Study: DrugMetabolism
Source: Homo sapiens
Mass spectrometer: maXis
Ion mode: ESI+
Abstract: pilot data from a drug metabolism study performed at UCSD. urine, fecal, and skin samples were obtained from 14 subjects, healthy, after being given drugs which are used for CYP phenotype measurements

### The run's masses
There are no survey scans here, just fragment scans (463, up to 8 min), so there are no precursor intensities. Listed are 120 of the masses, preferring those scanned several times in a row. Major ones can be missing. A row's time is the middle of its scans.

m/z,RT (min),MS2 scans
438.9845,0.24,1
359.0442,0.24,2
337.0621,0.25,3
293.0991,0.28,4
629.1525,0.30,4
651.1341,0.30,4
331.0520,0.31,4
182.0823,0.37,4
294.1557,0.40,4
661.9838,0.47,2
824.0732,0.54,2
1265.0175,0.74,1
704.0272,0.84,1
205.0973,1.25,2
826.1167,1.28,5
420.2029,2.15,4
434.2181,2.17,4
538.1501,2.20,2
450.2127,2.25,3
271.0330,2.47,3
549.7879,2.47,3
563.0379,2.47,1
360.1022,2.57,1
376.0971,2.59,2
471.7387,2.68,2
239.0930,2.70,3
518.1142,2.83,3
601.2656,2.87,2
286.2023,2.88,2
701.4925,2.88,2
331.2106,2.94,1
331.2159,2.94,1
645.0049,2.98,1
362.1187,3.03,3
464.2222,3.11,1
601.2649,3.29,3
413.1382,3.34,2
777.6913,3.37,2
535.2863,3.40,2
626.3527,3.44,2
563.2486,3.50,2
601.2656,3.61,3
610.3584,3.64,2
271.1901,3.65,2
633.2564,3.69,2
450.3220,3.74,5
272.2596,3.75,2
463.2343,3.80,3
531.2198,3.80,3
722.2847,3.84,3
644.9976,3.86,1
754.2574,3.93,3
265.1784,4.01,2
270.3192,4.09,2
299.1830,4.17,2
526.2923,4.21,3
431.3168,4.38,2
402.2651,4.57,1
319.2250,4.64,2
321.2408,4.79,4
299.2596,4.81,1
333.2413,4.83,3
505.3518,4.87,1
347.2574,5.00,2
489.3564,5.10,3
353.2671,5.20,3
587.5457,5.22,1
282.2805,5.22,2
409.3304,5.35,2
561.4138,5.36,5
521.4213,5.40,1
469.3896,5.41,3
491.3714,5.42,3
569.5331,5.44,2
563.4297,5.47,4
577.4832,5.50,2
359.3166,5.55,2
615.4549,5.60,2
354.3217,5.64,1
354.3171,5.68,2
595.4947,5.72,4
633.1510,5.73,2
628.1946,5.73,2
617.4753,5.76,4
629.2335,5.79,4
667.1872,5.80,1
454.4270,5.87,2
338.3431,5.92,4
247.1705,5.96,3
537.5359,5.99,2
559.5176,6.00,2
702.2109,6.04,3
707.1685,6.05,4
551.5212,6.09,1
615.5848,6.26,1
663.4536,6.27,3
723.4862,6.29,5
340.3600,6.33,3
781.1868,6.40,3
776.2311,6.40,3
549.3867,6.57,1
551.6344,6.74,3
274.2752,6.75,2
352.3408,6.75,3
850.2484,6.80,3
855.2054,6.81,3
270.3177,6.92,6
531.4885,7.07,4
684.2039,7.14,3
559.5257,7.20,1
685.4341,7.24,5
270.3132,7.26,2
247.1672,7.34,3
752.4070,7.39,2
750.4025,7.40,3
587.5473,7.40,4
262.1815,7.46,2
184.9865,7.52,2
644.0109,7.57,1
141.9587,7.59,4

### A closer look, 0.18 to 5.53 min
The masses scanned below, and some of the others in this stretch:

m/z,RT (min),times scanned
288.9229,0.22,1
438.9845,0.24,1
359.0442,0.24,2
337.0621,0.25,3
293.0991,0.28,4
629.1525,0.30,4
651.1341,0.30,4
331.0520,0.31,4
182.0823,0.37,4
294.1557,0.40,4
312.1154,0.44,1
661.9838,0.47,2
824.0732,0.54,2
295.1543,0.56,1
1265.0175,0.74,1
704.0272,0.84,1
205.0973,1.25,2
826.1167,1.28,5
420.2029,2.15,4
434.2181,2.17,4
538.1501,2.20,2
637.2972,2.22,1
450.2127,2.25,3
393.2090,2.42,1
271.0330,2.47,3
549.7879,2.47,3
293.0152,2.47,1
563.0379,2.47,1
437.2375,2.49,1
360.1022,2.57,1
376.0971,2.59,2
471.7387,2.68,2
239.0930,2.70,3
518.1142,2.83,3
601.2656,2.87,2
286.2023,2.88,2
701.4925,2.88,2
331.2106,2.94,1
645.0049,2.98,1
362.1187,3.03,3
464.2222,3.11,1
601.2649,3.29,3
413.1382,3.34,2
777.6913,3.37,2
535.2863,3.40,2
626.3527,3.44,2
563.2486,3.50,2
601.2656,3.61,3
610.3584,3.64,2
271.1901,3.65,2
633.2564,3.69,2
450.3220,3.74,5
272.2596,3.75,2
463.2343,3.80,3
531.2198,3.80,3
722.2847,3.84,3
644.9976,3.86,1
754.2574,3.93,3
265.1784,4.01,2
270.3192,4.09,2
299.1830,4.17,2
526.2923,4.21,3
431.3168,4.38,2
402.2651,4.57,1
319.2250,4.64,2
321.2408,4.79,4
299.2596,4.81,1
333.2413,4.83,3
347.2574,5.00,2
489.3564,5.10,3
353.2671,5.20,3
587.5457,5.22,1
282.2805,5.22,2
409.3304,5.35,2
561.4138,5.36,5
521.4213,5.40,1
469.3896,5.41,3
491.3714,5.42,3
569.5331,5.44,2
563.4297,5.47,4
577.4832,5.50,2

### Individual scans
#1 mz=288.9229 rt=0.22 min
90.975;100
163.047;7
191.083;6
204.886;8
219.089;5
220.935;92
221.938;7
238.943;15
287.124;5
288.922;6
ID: Likely inorganic or metal-containing ion.

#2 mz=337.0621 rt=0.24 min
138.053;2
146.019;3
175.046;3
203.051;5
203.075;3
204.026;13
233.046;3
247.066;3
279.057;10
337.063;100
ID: Best ion formula, uncertain: C10H9N8O6+. A better scan would help confirm this.
Peak formulas, by exact mass:
- m/z 247.066 C8H7N8O2+
- m/z 279.057 C8H7N8O4+
- m/z 337.063 C10H9N8O6+ precursor

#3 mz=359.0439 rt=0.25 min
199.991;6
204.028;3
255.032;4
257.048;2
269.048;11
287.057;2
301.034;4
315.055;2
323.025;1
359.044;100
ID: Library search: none. Formula candidates: C15H11N4O5S+ 0.18. Losses from the precursor: CO2 to 315.055.

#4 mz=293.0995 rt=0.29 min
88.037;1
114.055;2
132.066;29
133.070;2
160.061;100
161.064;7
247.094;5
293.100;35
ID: Putatively EDTA (C10H16N2O8, [M+H]+): O=C(O)CN(CCN(CC(=O)O)CC(=O)O)CC(=O)O No standard was run, so an isomer is possible.
Peak formulas, by exact mass:
- m/z 114.055 C5H8NO2+
- m/z 132.066 C5H10NO3+
- m/z 160.061 C6H10NO4+ (piece *CCN(CC(=O)O)CC(=O)O)
- m/z 293.100 C10H17N2O8+ precursor

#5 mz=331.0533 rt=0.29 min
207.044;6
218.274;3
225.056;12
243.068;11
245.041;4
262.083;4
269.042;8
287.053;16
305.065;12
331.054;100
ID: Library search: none. No confident formula.

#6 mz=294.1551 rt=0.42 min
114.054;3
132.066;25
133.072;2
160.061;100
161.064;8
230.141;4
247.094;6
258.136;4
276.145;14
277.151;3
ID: C12H24NO7+; most likely C12H23NO7 as [M+H]+. No structure assigned.
Peak formulas, by exact mass:
- m/z 132.066 C5H10NO3+
- m/z 160.061 C6H10NO4+
- m/z 276.145 C12H22NO6+

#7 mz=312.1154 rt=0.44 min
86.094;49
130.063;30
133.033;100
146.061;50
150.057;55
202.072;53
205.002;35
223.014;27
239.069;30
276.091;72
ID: Ion formula C11H19N3NaO6+; adduct and structure open. This ion alone may not settle the call.

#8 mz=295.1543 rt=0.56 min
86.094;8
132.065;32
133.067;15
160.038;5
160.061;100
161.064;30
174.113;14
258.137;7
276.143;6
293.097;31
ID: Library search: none. No confident formula. Low-mass fragments fit 132.065 C5H10NO3+, 86.094 C5H12N+.

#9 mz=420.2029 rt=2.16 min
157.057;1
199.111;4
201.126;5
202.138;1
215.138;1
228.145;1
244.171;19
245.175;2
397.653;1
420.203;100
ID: Tentatively O=C(O)C1OC(Oc2ccc3c(c2)C24CCCCC2C(C3)NCC4)C(O)C(O)C1O or a related isomer (C22H29NO7, [M+H]+).
Peak formulas, by exact mass:
- m/z 199.111 C14H15O+
- m/z 201.126 C14H17O+
- m/z 244.171 C16H22NO+
- m/z 420.203 C22H30NO7+ precursor

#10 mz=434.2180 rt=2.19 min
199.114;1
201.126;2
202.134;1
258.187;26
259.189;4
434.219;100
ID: Tentatively dextrorphan O-glucuronide, CN1CCC23CCCCC2C1Cc1ccc(OC2OC(C(=O)O)C(O)C(O)C2O)cc13 or a related isomer (C23H31NO7, [M+H]+). Likely class: Morphinans.
Peak formulas, by exact mass:
- m/z 201.126 C14H17O+
- m/z 258.187 C17H24NO+
- m/z 434.219 C23H32NO7+ precursor

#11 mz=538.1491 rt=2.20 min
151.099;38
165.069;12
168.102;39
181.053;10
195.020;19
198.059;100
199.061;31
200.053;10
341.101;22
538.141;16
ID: Best ion formula, uncertain: C23H28N3O10S+.
Peak formulas, by exact mass:
- m/z 168.102 C9H14NO2+
- m/z 181.053 C6H13O4S+
- m/z 538.141 C23H28N3O10S+ precursor

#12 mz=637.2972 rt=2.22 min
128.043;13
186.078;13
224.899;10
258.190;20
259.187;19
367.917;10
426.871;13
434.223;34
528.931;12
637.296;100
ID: Ion formula C31H45N2O12+; adduct and structure open. A better scan would help confirm this.

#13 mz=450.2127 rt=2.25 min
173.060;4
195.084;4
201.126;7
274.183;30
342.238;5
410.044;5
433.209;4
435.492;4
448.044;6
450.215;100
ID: Best ion formula, uncertain: C23H32NO8+. A better scan would help confirm this.

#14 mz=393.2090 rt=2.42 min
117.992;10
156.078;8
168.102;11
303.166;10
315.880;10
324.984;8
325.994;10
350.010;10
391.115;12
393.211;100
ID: Ion formula C16H34NaO9+; adduct and structure open. This ion alone may not settle the call.

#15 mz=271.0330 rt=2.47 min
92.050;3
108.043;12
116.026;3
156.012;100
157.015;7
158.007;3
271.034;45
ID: Neutral formula C9H10N4O2S2 ([M+H]+); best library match sulfamethizole, SMILES Cc1nnc(NS(=O)(=O)c2ccc(N)cc2)s1. A positional isomer or stereoisomer could give the same spectrum.
Peak formulas, by exact mass:
- m/z 92.050 C6H6N+ (piece *c1ccc(N)cc1)
- m/z 108.043 C6H6NO+
- m/z 116.026 C3H6N3S+
- m/z 156.012 C6H6NO2S+ (piece *S(=O)(=O)c1ccc(N)cc1)
- m/z 158.007 C6H8NS2+
- m/z 271.034 C9H11N4O2S2+ precursor

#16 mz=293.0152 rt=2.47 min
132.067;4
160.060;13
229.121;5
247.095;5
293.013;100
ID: Appears at about the same time as scan 15, and the two masses fit one molecule, C9H10N4O2S2, as [M+H]+ there and [M+Na]+ here. [M+Na]+ of C9H10N4O2S2, probably sulfamethizole, Cc1nnc(NS(=O)(=O)c2ccc(N)cc2)s1. Likely class: Benzene and substituted derivatives. This ion alone may not settle the call.

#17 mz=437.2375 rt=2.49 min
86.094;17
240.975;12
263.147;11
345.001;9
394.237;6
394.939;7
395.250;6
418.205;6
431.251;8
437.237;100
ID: Ion formula C18H38NaO10+; adduct and structure open. This ion alone may not settle the call.

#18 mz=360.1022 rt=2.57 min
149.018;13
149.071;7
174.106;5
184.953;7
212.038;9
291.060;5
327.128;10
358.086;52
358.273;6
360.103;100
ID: Ion formula C17H18N3O4S+; adduct and structure open. A better scan would help confirm this.

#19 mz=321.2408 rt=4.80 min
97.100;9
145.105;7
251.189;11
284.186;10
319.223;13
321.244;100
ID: Best ion formula, uncertain: C20H33O3+. A better scan would help confirm this.

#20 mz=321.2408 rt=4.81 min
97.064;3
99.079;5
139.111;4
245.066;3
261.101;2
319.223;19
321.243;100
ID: Best ion formula, uncertain: C20H33O3+. A better scan would help confirm this.

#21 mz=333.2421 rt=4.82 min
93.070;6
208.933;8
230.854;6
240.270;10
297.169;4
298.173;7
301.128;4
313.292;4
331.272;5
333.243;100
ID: Best ion formula, uncertain: C21H33O3+.

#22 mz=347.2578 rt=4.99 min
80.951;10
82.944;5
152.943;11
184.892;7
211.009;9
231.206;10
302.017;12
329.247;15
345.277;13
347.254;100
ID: Best ion formula, uncertain: C22H35O3+.

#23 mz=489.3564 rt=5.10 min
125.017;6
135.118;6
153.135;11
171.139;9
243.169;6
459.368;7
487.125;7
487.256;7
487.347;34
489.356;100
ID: Best ion formula, uncertain: C30H49O5+. A better scan would help confirm this.

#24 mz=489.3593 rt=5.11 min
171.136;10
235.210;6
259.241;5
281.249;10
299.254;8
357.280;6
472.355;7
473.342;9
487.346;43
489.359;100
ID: Best ion formula, uncertain: C30H49O5+. A better scan would help confirm this.

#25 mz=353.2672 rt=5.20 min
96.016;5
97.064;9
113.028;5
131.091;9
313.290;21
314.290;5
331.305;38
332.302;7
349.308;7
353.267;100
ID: Ion formula C19H38NaO4+; adduct and structure open. This ion alone may not settle the call.

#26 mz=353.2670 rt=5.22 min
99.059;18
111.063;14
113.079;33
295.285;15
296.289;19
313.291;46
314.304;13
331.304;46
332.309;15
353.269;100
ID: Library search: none. No confident formula.

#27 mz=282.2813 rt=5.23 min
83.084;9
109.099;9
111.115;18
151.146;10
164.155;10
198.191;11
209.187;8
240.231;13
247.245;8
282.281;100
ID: Best ion formula, uncertain: C18H36NO+.
Peak formulas, by exact mass:
- m/z 83.084 C6H11+
- m/z 109.099 C8H13+
- m/z 111.115 C8H15+
- m/z 151.146 C11H19+
- m/z 209.187 C14H25O+
- m/z 240.231 C15H30NO+
- m/z 282.281 C18H36NO+ precursor

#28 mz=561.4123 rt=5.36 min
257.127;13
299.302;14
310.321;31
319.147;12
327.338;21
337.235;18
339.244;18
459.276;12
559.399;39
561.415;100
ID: Best ion formula, uncertain: C32H58NaO6+. A better scan would help confirm this.

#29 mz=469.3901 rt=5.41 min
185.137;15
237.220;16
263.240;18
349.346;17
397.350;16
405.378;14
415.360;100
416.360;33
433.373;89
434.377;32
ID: Best ion formula, uncertain: C28H53O5+. A better scan would help confirm this.

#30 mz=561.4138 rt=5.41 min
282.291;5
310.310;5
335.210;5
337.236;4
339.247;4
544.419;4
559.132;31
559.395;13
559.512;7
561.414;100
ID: Best ion formula, uncertain: C32H58NaO6+. A better scan would help confirm this.

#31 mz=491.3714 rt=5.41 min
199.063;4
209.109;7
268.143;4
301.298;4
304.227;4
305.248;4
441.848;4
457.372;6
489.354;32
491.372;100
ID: Best ion formula, uncertain: C30H51O5+. A better scan would help confirm this.

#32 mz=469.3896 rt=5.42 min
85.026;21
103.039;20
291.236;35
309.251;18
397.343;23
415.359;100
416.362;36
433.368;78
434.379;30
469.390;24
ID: Best ion formula, uncertain: C28H53O5+. A better scan would help confirm this.
Peak formulas, by exact mass:
- m/z 103.039 C4H7O3+
- m/z 397.343 C28H45O+
- m/z 415.359 C28H47O2+
- m/z 433.368 C28H49O3+
- m/z 469.390 C28H53O5+ precursor

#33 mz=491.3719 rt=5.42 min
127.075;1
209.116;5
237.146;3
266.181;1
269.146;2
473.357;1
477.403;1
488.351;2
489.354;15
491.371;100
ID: Best ion formula, uncertain: C30H51O5+.

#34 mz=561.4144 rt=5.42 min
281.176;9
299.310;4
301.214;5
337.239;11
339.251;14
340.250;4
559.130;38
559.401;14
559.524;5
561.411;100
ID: Best ion formula, uncertain: C32H58NaO6+. A better scan would help confirm this.

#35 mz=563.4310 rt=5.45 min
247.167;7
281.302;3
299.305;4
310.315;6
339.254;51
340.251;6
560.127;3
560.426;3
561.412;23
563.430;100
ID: Best ion formula, uncertain: C34H59O6+. A better scan would help confirm this.
Peak formulas, by exact mass:
- m/z 247.167 C16H23O2+
- m/z 339.254 C20H35O4+
- m/z 563.430 C34H59O6+ precursor

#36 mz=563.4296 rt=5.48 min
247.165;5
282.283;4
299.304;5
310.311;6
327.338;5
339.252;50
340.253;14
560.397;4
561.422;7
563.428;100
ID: C32H60NaO6+; most likely C32H60O6 as [M+Na]+. No structure assigned. A better scan would help confirm this.
Peak formulas, by exact mass:
- m/z 247.165 C14H24NaO2+

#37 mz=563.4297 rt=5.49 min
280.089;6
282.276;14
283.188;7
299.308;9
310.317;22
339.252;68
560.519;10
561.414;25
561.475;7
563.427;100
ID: Best ion formula, uncertain: C32H60NaO6+. A better scan would help confirm this.

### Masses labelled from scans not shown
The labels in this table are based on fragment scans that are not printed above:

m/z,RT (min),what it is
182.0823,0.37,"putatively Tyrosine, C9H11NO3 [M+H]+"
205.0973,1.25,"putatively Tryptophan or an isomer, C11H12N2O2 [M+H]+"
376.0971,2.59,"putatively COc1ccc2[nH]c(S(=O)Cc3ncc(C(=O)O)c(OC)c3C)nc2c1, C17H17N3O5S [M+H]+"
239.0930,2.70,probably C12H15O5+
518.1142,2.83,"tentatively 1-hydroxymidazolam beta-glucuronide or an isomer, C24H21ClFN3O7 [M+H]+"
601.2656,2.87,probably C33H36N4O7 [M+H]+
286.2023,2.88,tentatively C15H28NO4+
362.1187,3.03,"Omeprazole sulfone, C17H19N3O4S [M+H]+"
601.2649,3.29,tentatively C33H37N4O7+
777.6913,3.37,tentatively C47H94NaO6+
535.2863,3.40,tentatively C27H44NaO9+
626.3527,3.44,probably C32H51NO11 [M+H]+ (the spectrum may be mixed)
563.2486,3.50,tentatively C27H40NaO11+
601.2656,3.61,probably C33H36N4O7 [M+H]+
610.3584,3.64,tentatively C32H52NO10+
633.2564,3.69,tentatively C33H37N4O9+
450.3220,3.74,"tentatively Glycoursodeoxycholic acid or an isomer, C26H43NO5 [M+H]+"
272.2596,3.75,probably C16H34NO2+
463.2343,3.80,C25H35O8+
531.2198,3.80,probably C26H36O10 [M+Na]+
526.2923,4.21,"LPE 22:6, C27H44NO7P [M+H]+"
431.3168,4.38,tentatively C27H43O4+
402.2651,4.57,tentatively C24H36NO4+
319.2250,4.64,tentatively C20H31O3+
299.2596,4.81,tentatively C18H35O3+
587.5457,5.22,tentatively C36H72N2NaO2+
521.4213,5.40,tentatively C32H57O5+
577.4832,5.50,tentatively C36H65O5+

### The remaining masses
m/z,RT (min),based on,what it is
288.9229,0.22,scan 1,probably an inorganic or metal-containing ion
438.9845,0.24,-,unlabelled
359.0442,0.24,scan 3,unlabelled
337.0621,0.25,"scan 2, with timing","tentatively C10H9N8O6+, though it may just be [M+2Na-H]+ of the molecule that gives 293.0991 (putatively EDTA), usually a lab contaminant"
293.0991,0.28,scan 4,"putatively EDTA, C10H16N2O8 [M+H]+, usually a lab contaminant"
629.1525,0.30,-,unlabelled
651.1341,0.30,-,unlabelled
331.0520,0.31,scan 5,unlabelled
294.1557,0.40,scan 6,probably C12H23NO7 [M+H]+
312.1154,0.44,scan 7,probably C11H19N3NaO6+
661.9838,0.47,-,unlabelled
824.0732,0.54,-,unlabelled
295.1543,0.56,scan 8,unlabelled
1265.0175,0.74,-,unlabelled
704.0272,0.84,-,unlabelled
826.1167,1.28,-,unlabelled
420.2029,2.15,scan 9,"tentatively O=C(O)C1OC(Oc2ccc3c(c2)C24CCCCC2C(C3)NCC4)C(O)C(O)C1O or an isomer, C22H29NO7 [M+H]+"
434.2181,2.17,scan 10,"tentatively dextrorphan O-glucuronide or an isomer, C23H31NO7 [M+H]+"
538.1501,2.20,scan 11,tentatively C23H28N3O10S+
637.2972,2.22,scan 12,probably C31H45N2O12+
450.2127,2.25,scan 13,tentatively C23H32NO8+
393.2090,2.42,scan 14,probably C16H34NaO9+
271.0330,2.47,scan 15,"putatively sulfamethizole, C9H10N4O2S2 [M+H]+, often an added standard"
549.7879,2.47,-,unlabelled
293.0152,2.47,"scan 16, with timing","probably [M+Na]+ of the molecule that gives 271.0330 (putatively sulfamethizole), often an added standard"
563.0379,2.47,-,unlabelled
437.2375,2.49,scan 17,probably C18H38NaO10+
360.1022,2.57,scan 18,probably C17H18N3O4S+
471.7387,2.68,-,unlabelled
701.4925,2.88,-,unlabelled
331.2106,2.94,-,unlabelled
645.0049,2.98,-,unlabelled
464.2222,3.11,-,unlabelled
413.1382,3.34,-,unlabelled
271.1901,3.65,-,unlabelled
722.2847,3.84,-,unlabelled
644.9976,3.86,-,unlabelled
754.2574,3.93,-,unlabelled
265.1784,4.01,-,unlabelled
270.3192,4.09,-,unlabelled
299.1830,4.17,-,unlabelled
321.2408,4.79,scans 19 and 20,tentatively C20H33O3+
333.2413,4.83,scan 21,tentatively C21H33O3+
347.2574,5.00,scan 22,tentatively C22H35O3+
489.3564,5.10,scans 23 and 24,tentatively C30H49O5+
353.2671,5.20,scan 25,probably C19H38NaO4+
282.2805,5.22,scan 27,tentatively C18H36NO+
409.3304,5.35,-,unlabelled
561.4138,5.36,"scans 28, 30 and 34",tentatively C32H58NaO6+
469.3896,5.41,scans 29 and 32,tentatively C28H53O5+
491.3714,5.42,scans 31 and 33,tentatively C30H51O5+
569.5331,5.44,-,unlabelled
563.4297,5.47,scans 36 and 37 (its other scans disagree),probably C32H60O6 [M+Na]+

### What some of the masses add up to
- At 2.47 min, 2 masses probably come from one molecule, putatively sulfamethizole (C9H10N4O2S2), often an added standard: 271.0330 [M+H]+ and 293.0152 [M+Na]+.